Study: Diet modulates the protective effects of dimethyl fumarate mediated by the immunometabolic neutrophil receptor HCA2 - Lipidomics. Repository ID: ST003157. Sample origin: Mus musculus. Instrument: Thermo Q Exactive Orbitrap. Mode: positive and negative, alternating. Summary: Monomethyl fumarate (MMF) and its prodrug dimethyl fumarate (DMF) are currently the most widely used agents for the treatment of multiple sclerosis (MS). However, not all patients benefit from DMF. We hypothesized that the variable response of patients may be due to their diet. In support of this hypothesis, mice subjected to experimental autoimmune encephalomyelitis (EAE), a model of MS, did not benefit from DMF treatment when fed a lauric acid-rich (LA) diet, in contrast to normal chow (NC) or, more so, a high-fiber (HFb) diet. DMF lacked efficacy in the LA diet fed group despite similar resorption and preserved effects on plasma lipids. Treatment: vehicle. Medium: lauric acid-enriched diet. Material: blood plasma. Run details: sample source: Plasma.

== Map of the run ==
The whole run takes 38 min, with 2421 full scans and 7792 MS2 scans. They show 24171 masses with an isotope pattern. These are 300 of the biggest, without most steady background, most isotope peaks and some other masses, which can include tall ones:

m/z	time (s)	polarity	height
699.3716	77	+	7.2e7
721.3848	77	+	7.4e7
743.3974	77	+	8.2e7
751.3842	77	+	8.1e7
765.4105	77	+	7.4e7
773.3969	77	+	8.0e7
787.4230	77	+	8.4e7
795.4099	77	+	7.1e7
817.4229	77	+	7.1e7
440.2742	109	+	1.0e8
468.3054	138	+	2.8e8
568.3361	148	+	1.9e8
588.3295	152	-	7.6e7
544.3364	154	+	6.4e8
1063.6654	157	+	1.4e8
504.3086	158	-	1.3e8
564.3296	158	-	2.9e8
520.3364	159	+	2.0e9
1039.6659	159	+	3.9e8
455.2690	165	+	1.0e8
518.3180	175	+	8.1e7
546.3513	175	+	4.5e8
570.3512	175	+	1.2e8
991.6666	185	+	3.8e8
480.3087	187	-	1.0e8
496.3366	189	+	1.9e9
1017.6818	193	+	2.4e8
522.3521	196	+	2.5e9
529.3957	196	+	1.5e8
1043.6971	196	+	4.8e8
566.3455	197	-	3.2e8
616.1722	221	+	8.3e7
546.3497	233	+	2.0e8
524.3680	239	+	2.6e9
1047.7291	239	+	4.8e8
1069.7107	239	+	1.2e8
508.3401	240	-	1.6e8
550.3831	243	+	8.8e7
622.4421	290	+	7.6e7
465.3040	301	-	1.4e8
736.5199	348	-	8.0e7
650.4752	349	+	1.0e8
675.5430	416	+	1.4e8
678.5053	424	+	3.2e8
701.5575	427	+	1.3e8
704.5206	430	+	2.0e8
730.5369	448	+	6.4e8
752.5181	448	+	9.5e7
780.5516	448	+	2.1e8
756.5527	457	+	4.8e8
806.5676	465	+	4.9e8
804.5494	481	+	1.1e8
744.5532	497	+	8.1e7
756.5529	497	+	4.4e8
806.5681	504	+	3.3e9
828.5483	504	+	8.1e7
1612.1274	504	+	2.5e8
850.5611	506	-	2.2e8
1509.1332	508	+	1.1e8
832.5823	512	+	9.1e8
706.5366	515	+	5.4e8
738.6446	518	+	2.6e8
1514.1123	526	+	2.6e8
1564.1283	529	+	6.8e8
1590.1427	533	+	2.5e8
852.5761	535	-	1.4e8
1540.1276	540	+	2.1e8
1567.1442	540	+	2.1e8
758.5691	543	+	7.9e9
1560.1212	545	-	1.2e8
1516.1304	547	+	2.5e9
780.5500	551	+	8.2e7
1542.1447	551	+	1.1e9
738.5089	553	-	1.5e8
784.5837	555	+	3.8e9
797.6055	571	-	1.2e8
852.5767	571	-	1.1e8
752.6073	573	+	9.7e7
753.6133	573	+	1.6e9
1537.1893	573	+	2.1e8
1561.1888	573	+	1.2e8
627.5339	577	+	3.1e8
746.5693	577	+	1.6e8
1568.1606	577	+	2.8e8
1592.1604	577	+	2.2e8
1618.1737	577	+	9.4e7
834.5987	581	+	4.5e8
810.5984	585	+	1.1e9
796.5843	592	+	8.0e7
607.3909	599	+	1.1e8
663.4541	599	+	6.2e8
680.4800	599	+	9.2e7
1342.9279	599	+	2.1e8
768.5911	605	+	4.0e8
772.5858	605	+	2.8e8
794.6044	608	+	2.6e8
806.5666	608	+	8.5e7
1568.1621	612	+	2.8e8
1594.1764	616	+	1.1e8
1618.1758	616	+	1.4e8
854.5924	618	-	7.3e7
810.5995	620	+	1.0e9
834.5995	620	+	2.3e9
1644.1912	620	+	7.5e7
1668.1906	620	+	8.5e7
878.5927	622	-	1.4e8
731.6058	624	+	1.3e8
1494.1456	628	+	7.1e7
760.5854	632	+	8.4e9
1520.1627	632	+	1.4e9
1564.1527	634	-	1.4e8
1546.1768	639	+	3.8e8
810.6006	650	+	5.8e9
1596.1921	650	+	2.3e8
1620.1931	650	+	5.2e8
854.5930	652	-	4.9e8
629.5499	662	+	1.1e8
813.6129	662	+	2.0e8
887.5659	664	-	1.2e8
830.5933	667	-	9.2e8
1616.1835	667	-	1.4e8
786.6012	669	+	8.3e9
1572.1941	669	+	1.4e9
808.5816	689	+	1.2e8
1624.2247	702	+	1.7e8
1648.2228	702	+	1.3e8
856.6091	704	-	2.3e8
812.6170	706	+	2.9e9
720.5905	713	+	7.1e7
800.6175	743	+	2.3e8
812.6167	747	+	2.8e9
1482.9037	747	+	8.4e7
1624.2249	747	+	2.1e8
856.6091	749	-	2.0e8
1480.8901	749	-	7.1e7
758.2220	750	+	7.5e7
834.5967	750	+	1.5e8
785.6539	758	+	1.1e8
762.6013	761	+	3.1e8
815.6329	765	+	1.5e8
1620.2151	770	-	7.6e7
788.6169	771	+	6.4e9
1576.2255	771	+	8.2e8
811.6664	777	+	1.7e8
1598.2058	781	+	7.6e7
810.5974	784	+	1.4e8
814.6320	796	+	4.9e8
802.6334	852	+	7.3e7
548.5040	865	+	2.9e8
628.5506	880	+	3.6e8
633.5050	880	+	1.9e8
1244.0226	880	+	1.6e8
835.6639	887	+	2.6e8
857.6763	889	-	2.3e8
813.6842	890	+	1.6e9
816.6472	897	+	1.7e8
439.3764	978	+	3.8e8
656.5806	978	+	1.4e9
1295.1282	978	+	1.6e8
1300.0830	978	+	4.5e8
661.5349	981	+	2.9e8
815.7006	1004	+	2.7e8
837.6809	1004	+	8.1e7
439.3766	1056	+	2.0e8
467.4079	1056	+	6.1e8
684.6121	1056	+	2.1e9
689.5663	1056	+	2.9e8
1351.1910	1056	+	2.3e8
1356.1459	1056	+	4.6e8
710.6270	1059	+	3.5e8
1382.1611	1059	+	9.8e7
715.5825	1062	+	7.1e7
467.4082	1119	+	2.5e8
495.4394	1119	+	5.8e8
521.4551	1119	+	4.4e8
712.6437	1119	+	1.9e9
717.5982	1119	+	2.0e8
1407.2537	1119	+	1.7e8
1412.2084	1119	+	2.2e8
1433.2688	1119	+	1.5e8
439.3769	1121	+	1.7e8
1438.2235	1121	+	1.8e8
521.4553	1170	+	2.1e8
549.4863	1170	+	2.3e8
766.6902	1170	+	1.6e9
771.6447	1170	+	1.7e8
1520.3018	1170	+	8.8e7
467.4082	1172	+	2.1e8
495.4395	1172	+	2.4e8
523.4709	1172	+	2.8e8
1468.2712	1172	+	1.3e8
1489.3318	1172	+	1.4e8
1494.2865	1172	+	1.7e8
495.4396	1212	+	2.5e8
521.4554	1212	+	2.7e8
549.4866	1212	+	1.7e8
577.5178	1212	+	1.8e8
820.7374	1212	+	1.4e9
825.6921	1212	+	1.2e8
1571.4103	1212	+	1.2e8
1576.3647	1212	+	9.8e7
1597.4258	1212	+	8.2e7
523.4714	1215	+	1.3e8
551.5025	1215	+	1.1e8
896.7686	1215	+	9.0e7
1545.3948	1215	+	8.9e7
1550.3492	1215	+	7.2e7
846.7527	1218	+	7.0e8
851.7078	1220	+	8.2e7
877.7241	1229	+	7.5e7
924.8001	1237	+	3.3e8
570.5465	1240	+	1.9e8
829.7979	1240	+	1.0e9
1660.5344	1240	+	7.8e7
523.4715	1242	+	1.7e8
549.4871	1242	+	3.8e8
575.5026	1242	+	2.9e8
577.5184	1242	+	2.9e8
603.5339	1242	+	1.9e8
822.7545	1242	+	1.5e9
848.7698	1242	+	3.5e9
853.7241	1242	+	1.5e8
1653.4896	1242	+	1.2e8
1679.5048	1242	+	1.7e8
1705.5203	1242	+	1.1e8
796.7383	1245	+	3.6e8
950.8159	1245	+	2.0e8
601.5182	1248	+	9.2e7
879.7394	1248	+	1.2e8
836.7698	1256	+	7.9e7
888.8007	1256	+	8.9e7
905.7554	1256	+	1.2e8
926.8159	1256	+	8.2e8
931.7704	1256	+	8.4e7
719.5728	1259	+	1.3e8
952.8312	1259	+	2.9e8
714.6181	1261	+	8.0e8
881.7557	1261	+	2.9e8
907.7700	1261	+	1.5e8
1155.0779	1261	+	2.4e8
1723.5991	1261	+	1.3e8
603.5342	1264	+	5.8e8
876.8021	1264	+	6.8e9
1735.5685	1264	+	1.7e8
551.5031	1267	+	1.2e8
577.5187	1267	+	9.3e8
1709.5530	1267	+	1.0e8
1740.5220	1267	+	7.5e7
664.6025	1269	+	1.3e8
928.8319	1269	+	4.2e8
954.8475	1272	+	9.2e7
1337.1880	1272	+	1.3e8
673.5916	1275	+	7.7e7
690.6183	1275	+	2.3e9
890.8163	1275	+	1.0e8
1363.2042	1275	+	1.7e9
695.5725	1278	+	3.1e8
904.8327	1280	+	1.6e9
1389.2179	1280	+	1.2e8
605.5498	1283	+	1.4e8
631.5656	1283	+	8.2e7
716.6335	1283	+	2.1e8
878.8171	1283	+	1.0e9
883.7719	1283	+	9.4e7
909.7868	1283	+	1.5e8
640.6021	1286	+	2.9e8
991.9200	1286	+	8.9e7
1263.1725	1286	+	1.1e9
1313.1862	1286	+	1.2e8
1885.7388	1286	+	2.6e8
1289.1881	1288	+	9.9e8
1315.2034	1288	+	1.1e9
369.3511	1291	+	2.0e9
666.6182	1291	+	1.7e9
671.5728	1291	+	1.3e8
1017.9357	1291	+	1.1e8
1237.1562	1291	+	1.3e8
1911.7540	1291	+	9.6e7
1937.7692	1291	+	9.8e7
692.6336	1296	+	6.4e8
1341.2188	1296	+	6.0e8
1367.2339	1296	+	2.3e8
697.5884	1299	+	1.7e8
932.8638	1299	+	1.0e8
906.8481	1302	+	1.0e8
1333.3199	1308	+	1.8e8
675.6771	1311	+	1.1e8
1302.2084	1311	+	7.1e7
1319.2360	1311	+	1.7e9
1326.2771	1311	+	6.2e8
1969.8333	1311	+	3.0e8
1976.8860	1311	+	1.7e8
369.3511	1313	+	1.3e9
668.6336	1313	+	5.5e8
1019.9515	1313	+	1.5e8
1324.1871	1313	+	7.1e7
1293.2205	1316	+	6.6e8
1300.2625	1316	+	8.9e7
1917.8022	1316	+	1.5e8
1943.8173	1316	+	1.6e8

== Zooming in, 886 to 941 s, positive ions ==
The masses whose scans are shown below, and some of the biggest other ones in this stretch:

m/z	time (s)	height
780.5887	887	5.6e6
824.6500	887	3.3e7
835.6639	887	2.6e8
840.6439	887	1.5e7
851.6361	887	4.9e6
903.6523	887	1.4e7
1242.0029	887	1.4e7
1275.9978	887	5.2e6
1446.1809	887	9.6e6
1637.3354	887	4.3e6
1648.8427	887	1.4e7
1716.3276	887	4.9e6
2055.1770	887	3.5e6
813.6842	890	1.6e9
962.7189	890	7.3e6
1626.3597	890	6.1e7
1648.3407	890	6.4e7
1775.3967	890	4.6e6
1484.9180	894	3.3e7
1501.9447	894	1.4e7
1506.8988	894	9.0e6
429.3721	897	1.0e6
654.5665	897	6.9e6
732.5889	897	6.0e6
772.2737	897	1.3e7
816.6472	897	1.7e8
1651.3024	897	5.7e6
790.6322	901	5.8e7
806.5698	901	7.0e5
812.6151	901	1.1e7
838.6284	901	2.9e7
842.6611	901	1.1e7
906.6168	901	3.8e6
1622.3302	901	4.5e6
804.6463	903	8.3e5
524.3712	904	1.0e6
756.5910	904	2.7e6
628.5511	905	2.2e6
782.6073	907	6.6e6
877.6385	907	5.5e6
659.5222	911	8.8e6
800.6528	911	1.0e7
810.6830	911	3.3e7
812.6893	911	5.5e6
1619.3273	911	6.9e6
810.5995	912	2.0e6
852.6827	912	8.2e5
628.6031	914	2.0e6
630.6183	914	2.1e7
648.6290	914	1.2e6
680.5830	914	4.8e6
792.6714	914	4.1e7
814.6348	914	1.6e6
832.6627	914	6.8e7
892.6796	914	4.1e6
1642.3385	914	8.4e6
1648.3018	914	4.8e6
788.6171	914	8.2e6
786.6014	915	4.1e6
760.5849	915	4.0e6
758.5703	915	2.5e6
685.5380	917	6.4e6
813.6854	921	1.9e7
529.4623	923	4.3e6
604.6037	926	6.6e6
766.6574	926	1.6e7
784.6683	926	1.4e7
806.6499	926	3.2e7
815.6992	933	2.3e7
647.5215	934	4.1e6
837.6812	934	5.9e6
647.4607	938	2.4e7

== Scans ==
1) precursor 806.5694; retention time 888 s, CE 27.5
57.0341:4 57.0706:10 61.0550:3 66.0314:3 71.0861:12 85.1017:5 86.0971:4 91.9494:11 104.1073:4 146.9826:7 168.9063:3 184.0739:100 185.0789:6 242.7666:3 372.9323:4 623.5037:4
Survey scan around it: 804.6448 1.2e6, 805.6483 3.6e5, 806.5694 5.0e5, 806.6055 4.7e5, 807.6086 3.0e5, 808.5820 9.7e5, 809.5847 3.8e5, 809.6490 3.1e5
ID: [M+H]+ of PC 38:6, C46H80NO8P.
Assigned peaks:
  184.0739 C5H15NO4P+
  104.1073 C5H14NO+
  85.1017 C6H13+
  71.0861 C5H11+
  57.0706 C4H9+

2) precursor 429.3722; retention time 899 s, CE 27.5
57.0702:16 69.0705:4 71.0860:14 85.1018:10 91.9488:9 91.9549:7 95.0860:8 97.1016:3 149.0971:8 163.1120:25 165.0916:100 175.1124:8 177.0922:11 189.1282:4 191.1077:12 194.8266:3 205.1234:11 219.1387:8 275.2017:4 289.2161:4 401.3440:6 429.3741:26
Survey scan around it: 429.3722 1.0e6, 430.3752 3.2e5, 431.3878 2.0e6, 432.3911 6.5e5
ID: Ion formula C29H49O2+; adduct and structure open. Class: Prenol lipids.
Assigned peaks:
  429.3741 precursor
  401.3440 C27H45O2+ (C2H4 lost)
  275.2017 C18H27O2+
  219.1387 C14H19O2+
  205.1234 C13H17O2+
  191.1077 C12H15O2+
  177.0922 C11H13O2+
  175.1124 C12H15O+
  165.0916 C10H13O2+
  163.1120 C11H15O+
  149.0971 C10H13O+
  95.0860 C7H11+
  85.1018 C6H13+
  71.0860 C5H11+
  57.0702 C4H9+
Possible structures (probability):
  Cc1c(C)c2c(c(C)c1O)C=CC(C)(CCCC(C)CCCC(C)CCCC(C)C)O2 as [M+H]+, p=0.12
  Tocopherylquinone, CC1=C(C)C(=O)C(CCC(C)(O)CCCC(C)CCCC(C)CCCC(C)C)=C(C)C1=O as [M+H-H2O]+, p=0.09
  Cc1c(C)c2c(c(C)c1O)CCC(C)(CCCC(C)CCCC(C)CCCC(C)(C)O)O2 as [M+H-H2O]+, p=0.04
  13-hydroxy-alpha-tocopherol, Cc1c(C)c2c(c(C)c1O)CCC(C)(CCCC(C)CCCC(C)CCCC(C)CO)O2 as [M+H-H2O]+, p=0.03
  something else, p=0.72

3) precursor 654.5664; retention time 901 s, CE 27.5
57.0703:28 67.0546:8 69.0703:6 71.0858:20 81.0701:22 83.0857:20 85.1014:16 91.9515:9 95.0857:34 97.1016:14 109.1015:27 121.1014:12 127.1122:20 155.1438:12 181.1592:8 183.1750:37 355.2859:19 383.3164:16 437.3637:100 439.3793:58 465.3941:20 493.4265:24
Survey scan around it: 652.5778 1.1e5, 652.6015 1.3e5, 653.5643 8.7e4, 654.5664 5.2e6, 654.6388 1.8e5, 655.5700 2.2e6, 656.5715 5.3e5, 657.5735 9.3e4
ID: Lipid: TG 36:1 (C39H72O6, [M+NH4]+).
Assigned peaks:
  493.4265 C31H57O4+
  465.3941 C29H53O4+
  439.3793 C27H51O4+
  437.3637 C27H49O4+
  383.3164 C23H43O4+
  355.2859 C21H39O4+
  183.1750 C12H23O+
  181.1592 C12H21O+
  155.1438 C10H19O+
  127.1122 C8H15O+
  121.1014 C9H13+
  109.1015 C8H13+
  97.1016 C7H13+
  95.0857 C7H11+
  85.1014 C6H13+
  83.0857 C6H11+
  81.0701 C6H9+
  71.0858 C5H11+
  69.0703 C5H9+
  67.0546 C5H7+
  57.0703 C4H9+

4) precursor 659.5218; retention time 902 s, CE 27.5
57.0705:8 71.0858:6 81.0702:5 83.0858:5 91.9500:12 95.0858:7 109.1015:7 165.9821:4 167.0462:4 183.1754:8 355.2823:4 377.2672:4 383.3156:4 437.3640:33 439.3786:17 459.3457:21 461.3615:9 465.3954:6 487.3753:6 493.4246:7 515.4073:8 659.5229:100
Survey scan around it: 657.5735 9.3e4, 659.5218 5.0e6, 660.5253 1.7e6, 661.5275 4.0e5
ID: C39H72NaO6+; most likely C39H72O6 as [M+Na]+. No structure assigned. Class: Glycerolipids.
Assigned peaks:
  659.5229 precursor
  515.4073 C31H56NaO4+
  487.3753 C29H52NaO4+
  459.3457 C27H48NaO4+
  183.1754 C12H23O+
  109.1015 C8H13+
  95.0858 C7H11+
  83.0858 C6H11+
  81.0702 C6H9+
  71.0858 C5H11+
  57.0705 C4H9+

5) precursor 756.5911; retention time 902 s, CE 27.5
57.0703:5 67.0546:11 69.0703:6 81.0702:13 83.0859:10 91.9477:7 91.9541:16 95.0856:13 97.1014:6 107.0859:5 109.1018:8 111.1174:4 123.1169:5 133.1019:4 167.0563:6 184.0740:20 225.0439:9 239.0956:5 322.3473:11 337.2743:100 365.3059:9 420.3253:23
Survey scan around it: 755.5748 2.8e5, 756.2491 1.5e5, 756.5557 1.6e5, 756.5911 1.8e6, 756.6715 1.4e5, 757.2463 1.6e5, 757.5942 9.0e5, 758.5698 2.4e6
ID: Ion formula C43H83NO7P+; adduct and structure open. Class: Glycerophospholipids.
Assigned peaks:
  420.3253 C22H47NO4P+
  365.3059 C23H41O3+
  337.2743 C21H37O3+
  322.3473 C22H44N+
  184.0740 C5H15NO4P+
  133.1019 C10H13+
  123.1169 C9H15+
  111.1174 C8H15+
  109.1018 C8H13+
  107.0859 C8H11+
  97.1014 C7H13+
  95.0856 C7H11+
  83.0859 C6H11+
  81.0702 C6H9+
  69.0703 C5H9+
  67.0546 C5H7+
  57.0703 C4H9+

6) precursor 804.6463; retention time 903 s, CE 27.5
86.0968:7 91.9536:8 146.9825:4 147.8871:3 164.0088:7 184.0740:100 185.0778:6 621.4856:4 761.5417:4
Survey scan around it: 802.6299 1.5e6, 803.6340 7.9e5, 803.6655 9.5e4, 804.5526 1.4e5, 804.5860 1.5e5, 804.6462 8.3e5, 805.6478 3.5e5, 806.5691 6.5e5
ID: C45H91NO8P+; most likely C45H90NO8P as [M+H]+. No structure assigned. Class: Glycerophospholipids.
Assigned peaks:
  621.4856 C34H70O7P+
  184.0740 C5H15NO4P+
  86.0968 C5H12N+

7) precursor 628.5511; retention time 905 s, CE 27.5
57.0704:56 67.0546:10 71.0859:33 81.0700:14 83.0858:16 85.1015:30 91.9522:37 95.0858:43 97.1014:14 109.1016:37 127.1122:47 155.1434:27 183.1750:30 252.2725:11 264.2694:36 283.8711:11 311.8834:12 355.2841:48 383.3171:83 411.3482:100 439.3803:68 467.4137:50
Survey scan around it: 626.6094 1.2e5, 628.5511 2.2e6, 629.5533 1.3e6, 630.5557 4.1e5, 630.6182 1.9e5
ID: Ion formula C37H74NO6+; adduct and structure open. Class: Glycerolipids.
Assigned peaks:
  467.4137 C29H55O4+
  439.3803 C27H51O4+
  411.3482 C25H47O4+
  383.3171 C23H43O4+
  355.2841 C21H39O4+
  264.2694 C18H34N+
  183.1750 C12H23O+
  155.1434 C10H19O+
  127.1122 C8H15O+
  109.1016 C8H13+
  97.1014 C7H13+
  95.0858 C7H11+
  85.1015 C6H13+
  83.0858 C6H11+
  81.0700 C6H9+
  71.0859 C5H11+
  67.0546 C5H7+
  57.0704 C4H9+

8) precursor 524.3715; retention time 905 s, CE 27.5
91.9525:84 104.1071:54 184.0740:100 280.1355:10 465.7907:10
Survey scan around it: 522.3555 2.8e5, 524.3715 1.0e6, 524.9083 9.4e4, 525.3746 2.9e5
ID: Fragments are those of a lysophosphatidylcholine. Mass fits LPC 18:0, C26H54NO7P, as [M+H]+.
Assigned peaks:
  184.0740 C5H15NO4P+
  104.1071 C5H14NO+

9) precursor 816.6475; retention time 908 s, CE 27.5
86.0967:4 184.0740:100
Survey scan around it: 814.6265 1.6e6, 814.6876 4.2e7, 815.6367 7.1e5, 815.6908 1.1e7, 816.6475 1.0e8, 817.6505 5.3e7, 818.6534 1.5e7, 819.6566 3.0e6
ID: C46H91NO8P+; most likely C46H90NO8P as [M+H]+. No structure assigned. Class: Glycerophospholipids.
Assigned peaks:
  184.0740 C5H15NO4P+
  86.0967 C5H12N+

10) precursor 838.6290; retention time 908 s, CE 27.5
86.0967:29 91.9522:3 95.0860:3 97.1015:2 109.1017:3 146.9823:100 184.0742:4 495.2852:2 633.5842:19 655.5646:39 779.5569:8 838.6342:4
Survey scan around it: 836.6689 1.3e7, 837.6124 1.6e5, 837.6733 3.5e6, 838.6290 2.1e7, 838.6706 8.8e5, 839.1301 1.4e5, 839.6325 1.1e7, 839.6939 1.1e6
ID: Appears at about the same time as scan 9, and the two masses fit one molecule, C46H90NO8P, as [M+H]+ there and [M+Na]+ here. [M+Na]+ of PC 38:1, C46H90NO8P. Another ion of the same compound would help confirm this.
Assigned peaks:
  838.6342 precursor
  779.5569 C43H81NaO8P+ (C3H9N lost)
  146.9823 C2H5NaO4P+
  86.0967 C5H12N+

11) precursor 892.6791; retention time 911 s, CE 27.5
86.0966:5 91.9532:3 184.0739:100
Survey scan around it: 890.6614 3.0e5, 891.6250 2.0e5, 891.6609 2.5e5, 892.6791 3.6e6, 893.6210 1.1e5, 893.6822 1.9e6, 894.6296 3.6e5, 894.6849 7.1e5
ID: phosphatidylcholine; PC 44:5; C52H94NO8P; [M+H]+.
Assigned peaks:
  184.0739 C5H15NO4P+
  86.0966 C5H12N+

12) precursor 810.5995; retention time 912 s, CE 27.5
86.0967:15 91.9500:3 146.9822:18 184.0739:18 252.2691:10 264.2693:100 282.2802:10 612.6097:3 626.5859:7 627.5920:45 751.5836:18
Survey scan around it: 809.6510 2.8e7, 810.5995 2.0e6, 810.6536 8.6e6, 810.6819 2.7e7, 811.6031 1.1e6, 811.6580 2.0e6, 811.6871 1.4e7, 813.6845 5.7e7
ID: [M+Na]+ of PC 36:1, C44H86NO8P. Another ion of the same compound would help confirm this.
Assigned peaks:
  627.5920 C39H79O5+
  282.2802 C18H36NO+
  252.2691 C17H34N+
  146.9822 C2H5NaO4P+
  86.0967 C5H12N+

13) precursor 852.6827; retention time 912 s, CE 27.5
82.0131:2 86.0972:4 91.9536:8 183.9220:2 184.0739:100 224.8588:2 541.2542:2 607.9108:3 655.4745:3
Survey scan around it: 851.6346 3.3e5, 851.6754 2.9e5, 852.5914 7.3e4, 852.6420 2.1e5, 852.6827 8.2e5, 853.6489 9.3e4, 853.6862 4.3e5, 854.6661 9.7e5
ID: Lipid: PC O-42:4 (C50H94NO7P, [M+H]+).
Assigned peaks:
  184.0739 C5H15NO4P+
  86.0972 C5H12N+

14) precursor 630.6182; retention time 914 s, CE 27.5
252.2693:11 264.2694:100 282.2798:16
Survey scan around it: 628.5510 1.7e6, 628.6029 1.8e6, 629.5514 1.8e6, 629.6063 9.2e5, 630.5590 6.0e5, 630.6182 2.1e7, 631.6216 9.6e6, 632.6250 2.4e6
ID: [M+H-H2O]+ of Cer 18:1;O2/24:1, C42H81NO3 (rule-based lipid annotation).
Assigned peaks:
  282.2798 C18H36NO+
  264.2694 C18H34N+
  252.2693 C17H34N+

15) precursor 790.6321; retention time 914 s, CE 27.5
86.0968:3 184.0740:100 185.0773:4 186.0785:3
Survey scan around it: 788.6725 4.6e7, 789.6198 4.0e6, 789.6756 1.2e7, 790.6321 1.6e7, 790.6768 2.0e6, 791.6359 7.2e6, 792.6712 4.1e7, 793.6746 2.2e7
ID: [M+H]+ of PC 36:0, C44H88NO8P (rule-based lipid annotation).
Assigned peaks:
  184.0740 C5H15NO4P+

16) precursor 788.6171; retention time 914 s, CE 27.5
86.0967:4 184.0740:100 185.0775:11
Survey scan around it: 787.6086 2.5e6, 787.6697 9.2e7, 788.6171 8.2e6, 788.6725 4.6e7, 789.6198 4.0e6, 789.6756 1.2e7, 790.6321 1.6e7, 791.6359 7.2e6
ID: C44H87NO8P+; most likely C44H86NO8P as [M+H]+. No structure assigned. Class: Glycerophospholipids.
Assigned peaks:
  184.0740 C5H15NO4P+

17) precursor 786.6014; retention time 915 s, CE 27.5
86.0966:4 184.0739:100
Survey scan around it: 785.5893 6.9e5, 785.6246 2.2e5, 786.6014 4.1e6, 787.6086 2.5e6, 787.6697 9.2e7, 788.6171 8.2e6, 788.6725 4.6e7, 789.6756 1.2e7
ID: [M+H]+ of PC 36:2, C44H84NO8P (rule-based lipid annotation).
Assigned peaks:
  184.0739 C5H15NO4P+

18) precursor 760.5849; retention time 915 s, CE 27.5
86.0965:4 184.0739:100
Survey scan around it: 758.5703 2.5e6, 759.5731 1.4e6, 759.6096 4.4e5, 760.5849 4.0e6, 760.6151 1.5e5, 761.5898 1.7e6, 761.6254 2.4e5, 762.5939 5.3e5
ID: Lipid: PC 34:1 (C42H82NO8P, [M+H]+).
Assigned peaks:
  184.0739 C5H15NO4P+

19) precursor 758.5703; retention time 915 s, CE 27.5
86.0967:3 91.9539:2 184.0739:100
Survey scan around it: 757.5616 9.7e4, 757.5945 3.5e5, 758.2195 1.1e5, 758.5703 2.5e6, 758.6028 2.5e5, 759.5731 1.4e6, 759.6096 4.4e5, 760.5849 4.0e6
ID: Lipid: PC 34:2 (C42H80NO8P, [M+H]+).
Assigned peaks:
  184.0739 C5H15NO4P+

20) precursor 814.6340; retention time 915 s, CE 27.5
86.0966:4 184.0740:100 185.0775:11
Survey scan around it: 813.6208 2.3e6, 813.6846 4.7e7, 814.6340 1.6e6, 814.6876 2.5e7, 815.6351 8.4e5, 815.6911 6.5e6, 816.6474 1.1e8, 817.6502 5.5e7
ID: C46H89NO8P+; most likely C46H88NO8P as [M+H]+. No structure assigned. Class: Glycerophospholipids.
Assigned peaks:
  184.0740 C5H15NO4P+

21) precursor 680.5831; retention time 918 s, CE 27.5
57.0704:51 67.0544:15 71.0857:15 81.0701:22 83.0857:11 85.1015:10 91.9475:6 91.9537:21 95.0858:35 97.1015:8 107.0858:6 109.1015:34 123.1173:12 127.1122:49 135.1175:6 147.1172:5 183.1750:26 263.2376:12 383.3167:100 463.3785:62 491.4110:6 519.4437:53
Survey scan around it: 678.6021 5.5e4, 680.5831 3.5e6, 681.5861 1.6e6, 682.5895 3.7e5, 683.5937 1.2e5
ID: Lipid: TG 38:2 (C41H74O6, [M+NH4]+).
Assigned peaks:
  519.4437 C33H59O4+
  491.4110 C31H55O4+
  463.3785 C29H51O4+
  383.3167 C23H43O4+
  263.2376 C18H31O+
  183.1750 C12H23O+
  147.1172 C11H15+
  135.1175 C10H15+
  127.1122 C8H15O+
  123.1173 C9H15+
  109.1015 C8H13+
  107.0858 C8H11+
  97.1015 C7H13+
  95.0858 C7H11+
  85.1015 C6H13+
  83.0857 C6H11+
  81.0701 C6H9+
  71.0857 C5H11+
  67.0544 C5H7+
  57.0704 C4H9+

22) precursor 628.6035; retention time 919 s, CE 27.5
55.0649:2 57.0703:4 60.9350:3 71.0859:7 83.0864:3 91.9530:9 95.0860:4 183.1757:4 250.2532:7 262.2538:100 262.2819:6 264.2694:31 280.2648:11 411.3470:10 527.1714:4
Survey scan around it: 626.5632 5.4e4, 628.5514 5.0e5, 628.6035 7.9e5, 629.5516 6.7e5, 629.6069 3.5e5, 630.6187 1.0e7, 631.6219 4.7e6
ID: Level 3: Cer 42:3;O2 | C42H79NO3 | [M+H-H2O]+.
Assigned peaks:
  280.2648 C18H34NO+
  264.2694 C18H34N+
  262.2538 C18H32N+
  250.2532 C17H32N+
  183.1757 C12H23O+
  71.0859 C5H11+

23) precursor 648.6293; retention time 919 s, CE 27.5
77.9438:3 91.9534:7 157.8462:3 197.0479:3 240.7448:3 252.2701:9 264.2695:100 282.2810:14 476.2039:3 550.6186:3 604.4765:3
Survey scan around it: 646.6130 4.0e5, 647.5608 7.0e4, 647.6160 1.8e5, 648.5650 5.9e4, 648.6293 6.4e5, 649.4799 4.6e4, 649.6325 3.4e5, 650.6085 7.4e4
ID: Fragments are those of a ceramide. Mass fits Cer 18:1;O2/24:1, C42H81NO3, as [M+H]+.
Assigned peaks:
  282.2810 C18H36NO+
  264.2695 C18H34N+
  252.2701 C17H34N+

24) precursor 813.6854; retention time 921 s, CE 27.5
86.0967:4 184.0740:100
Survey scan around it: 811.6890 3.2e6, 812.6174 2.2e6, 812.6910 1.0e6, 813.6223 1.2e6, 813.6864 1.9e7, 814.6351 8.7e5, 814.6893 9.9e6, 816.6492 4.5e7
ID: C47H94N2O6P+; most likely C47H93N2O6P as [M+H]+. No structure assigned. Class: Sphingolipids.
Assigned peaks:
  184.0740 C5H15NO4P+

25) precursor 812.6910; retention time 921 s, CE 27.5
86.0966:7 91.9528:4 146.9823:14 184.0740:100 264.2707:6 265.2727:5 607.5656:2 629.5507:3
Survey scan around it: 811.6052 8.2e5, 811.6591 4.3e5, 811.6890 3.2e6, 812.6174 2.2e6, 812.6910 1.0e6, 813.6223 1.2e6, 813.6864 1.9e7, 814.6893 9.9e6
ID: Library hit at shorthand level: HexCer 18:1;O2/24:0 | C48H93NO8 | [M+H]+. (hexosylceramide).
Assigned peaks:
  264.2707 C18H34N+

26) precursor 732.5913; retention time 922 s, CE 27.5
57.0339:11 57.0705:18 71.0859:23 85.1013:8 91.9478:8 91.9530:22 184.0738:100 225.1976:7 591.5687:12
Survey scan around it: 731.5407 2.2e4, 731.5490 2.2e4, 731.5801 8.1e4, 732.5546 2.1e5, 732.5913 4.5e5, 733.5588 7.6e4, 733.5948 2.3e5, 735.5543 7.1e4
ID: Ion formula probably C41H83NO7P+. Class: Glycerophospholipids.
Assigned peaks:
  184.0738 C5H15NO4P+
  85.1013 C6H13+
  71.0859 C5H11+
  57.0705 C4H9+
  57.0339 C3H5O+

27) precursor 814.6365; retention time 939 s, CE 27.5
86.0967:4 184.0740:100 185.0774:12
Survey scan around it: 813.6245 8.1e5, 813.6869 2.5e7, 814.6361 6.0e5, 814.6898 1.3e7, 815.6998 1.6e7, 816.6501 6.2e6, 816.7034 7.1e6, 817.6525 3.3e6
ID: C46H89NO8P+; most likely C46H88NO8P as [M+H]+. No structure assigned. Class: Glycerophospholipids.
Assigned peaks:
  184.0740 C5H15NO4P+

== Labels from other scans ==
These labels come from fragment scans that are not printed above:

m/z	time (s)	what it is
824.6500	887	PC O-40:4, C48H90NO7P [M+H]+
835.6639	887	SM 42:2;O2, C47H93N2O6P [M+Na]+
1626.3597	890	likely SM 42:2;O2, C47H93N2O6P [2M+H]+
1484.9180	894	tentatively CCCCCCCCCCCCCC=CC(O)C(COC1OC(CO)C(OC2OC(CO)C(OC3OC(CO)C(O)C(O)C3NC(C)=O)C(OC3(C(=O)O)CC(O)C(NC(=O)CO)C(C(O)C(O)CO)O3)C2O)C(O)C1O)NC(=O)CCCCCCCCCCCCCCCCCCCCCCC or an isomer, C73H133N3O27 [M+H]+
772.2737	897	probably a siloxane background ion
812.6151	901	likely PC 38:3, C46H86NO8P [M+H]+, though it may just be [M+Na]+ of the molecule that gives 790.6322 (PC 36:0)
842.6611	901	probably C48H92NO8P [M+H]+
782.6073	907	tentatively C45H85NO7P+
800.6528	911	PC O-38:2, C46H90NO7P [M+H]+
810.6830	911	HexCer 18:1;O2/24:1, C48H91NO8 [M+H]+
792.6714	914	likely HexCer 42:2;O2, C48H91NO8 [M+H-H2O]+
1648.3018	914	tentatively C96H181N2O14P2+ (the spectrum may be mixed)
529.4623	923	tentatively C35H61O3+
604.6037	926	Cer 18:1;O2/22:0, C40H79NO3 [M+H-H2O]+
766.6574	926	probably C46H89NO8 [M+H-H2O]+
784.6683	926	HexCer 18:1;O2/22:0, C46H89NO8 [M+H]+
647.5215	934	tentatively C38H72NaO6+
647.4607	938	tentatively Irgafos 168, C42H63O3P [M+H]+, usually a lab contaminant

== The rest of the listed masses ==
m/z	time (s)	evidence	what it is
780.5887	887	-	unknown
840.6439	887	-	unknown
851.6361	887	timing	probably [M+K]+ of the molecule that gives 835.6639 (SM 42:2;O2)
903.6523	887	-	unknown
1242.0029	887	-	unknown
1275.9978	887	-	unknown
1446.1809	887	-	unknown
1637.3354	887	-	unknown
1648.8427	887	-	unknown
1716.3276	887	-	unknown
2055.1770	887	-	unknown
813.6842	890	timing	probably [M+H]+ of the molecule that gives 835.6639 (SM 42:2;O2)
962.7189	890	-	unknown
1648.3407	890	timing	probably [2M+Na]+ of the molecule that gives 835.6639 (SM 42:2;O2)
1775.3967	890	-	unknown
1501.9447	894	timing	probably [M+NH4]+ of the molecule that gives 1484.9180 (C73H133N3O27)
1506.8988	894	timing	probably [M+Na]+ of the molecule that gives 1484.9180 (C73H133N3O27)
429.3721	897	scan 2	C29H49O2+
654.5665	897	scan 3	TG 36:1, C39H72O6 [M+NH4]+
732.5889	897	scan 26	tentatively C41H83NO7P+
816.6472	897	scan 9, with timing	probably [M+H]+ of the molecule that gives 838.6284 (likely PC 38:1)
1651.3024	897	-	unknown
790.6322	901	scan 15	PC 36:0, C44H88NO8P [M+H]+
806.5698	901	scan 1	PC 38:6, C46H80NO8P [M+H]+
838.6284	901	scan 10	likely PC 38:1, C46H90NO8P [M+Na]+
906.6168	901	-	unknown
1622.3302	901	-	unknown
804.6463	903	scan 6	probably C45H90NO8P [M+H]+
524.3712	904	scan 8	LPC 18:0, C26H54NO7P [M+H]+
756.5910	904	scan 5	C43H83NO7P+
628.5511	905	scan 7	C37H74NO6+
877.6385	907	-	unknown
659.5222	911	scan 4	probably C39H72O6 [M+Na]+
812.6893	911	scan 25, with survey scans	probably an isotope peak of 810.6830, and not the ion that its scan alone suggests
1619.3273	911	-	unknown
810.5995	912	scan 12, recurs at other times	likely PC 36:1, C44H86NO8P [M+Na]+ (perhaps background, or a peak's tail)
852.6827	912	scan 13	PC O-42:4, C50H94NO7P [M+H]+
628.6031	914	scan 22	Cer 42:3;O2, C42H79NO3 [M+H-H2O]+
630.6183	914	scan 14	Cer 18:1;O2/24:1, C42H81NO3 [M+H-H2O]+
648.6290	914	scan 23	Cer 18:1;O2/24:1, C42H81NO3 [M+H]+
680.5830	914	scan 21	TG 38:2, C41H74O6 [M+NH4]+
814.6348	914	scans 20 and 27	probably C46H88NO8P [M+H]+
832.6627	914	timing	probably [M+Na]+ of the molecule that gives 792.6714 (likely HexCer 42:2;O2)
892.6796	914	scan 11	PC 44:5, C52H94NO8P [M+H]+
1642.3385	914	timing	probably [2M+Na]+ of the molecule that gives 792.6714 (likely HexCer 42:2;O2)
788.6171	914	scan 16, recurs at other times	probably C44H86NO8P [M+H]+ (perhaps background, or a peak's tail)
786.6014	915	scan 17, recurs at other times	PC 36:2, C44H84NO8P [M+H]+ (perhaps background, or a peak's tail)
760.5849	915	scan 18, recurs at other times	PC 34:1, C42H82NO8P [M+H]+ (perhaps background, or a peak's tail)
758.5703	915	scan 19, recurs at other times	PC 34:2, C42H80NO8P [M+H]+ (perhaps background, or a peak's tail)
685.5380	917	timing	probably [M+Na]+ of the molecule that gives 680.5830 (TG 38:2)
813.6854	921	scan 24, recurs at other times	probably C47H93N2O6P [M+H]+ (perhaps background, or a peak's tail)
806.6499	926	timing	probably [M+Na]+ of the molecule that gives 784.6683 (HexCer 18:1;O2/22:0)
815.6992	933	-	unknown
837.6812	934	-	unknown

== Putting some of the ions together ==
- At 887 s, 4 masses probably come from one molecule, SM 42:2;O2 (C47H93N2O6P): 835.6639 [M+Na]+, 813.6842 [M+H]+, 851.6361 [M+K]+ and 1648.3407 [2M+Na]+.
- At 894 s, 3 masses probably come from one molecule, tentatively CCCCCCCCCCCCCC=CC(O)C(COC1OC(CO)C(OC2OC(CO)C(OC3OC(CO)C(O)C(O)C3NC(C)=O)C(OC3(C(=O)O)CC(O)C(NC(=O)CO)C(C(O)C(O)CO)O3)C2O)C(O)C1O)NC(=O)CCCCCCCCCCCCCCCCCCCCCCC or an isomer (C73H133N3O27): 1484.9180 [M+H]+, 1506.8988 [M+Na]+ and 1501.9447 [M+NH4]+.
- At 901 s, 2 masses probably come from one molecule, likely PC 38:1 (C46H90NO8P): 838.6284 [M+Na]+ and 816.6472 [M+H]+.
- At 914 s, 2 masses probably come from one molecule, TG 38:2 (C41H74O6): 680.5830 [M+NH4]+ and 685.5380 [M+Na]+.
- At 914 s, 3 masses probably come from one molecule, likely HexCer 42:2;O2 (C48H91NO8): 792.6714 [M+H-H2O]+, 832.6627 [M+Na]+ and 1642.3385 [2M+Na]+.
- At 926 s, 2 masses probably come from one molecule, HexCer 18:1;O2/22:0 (C46H89NO8): 784.6683 [M+H]+ and 806.6499 [M+Na]+.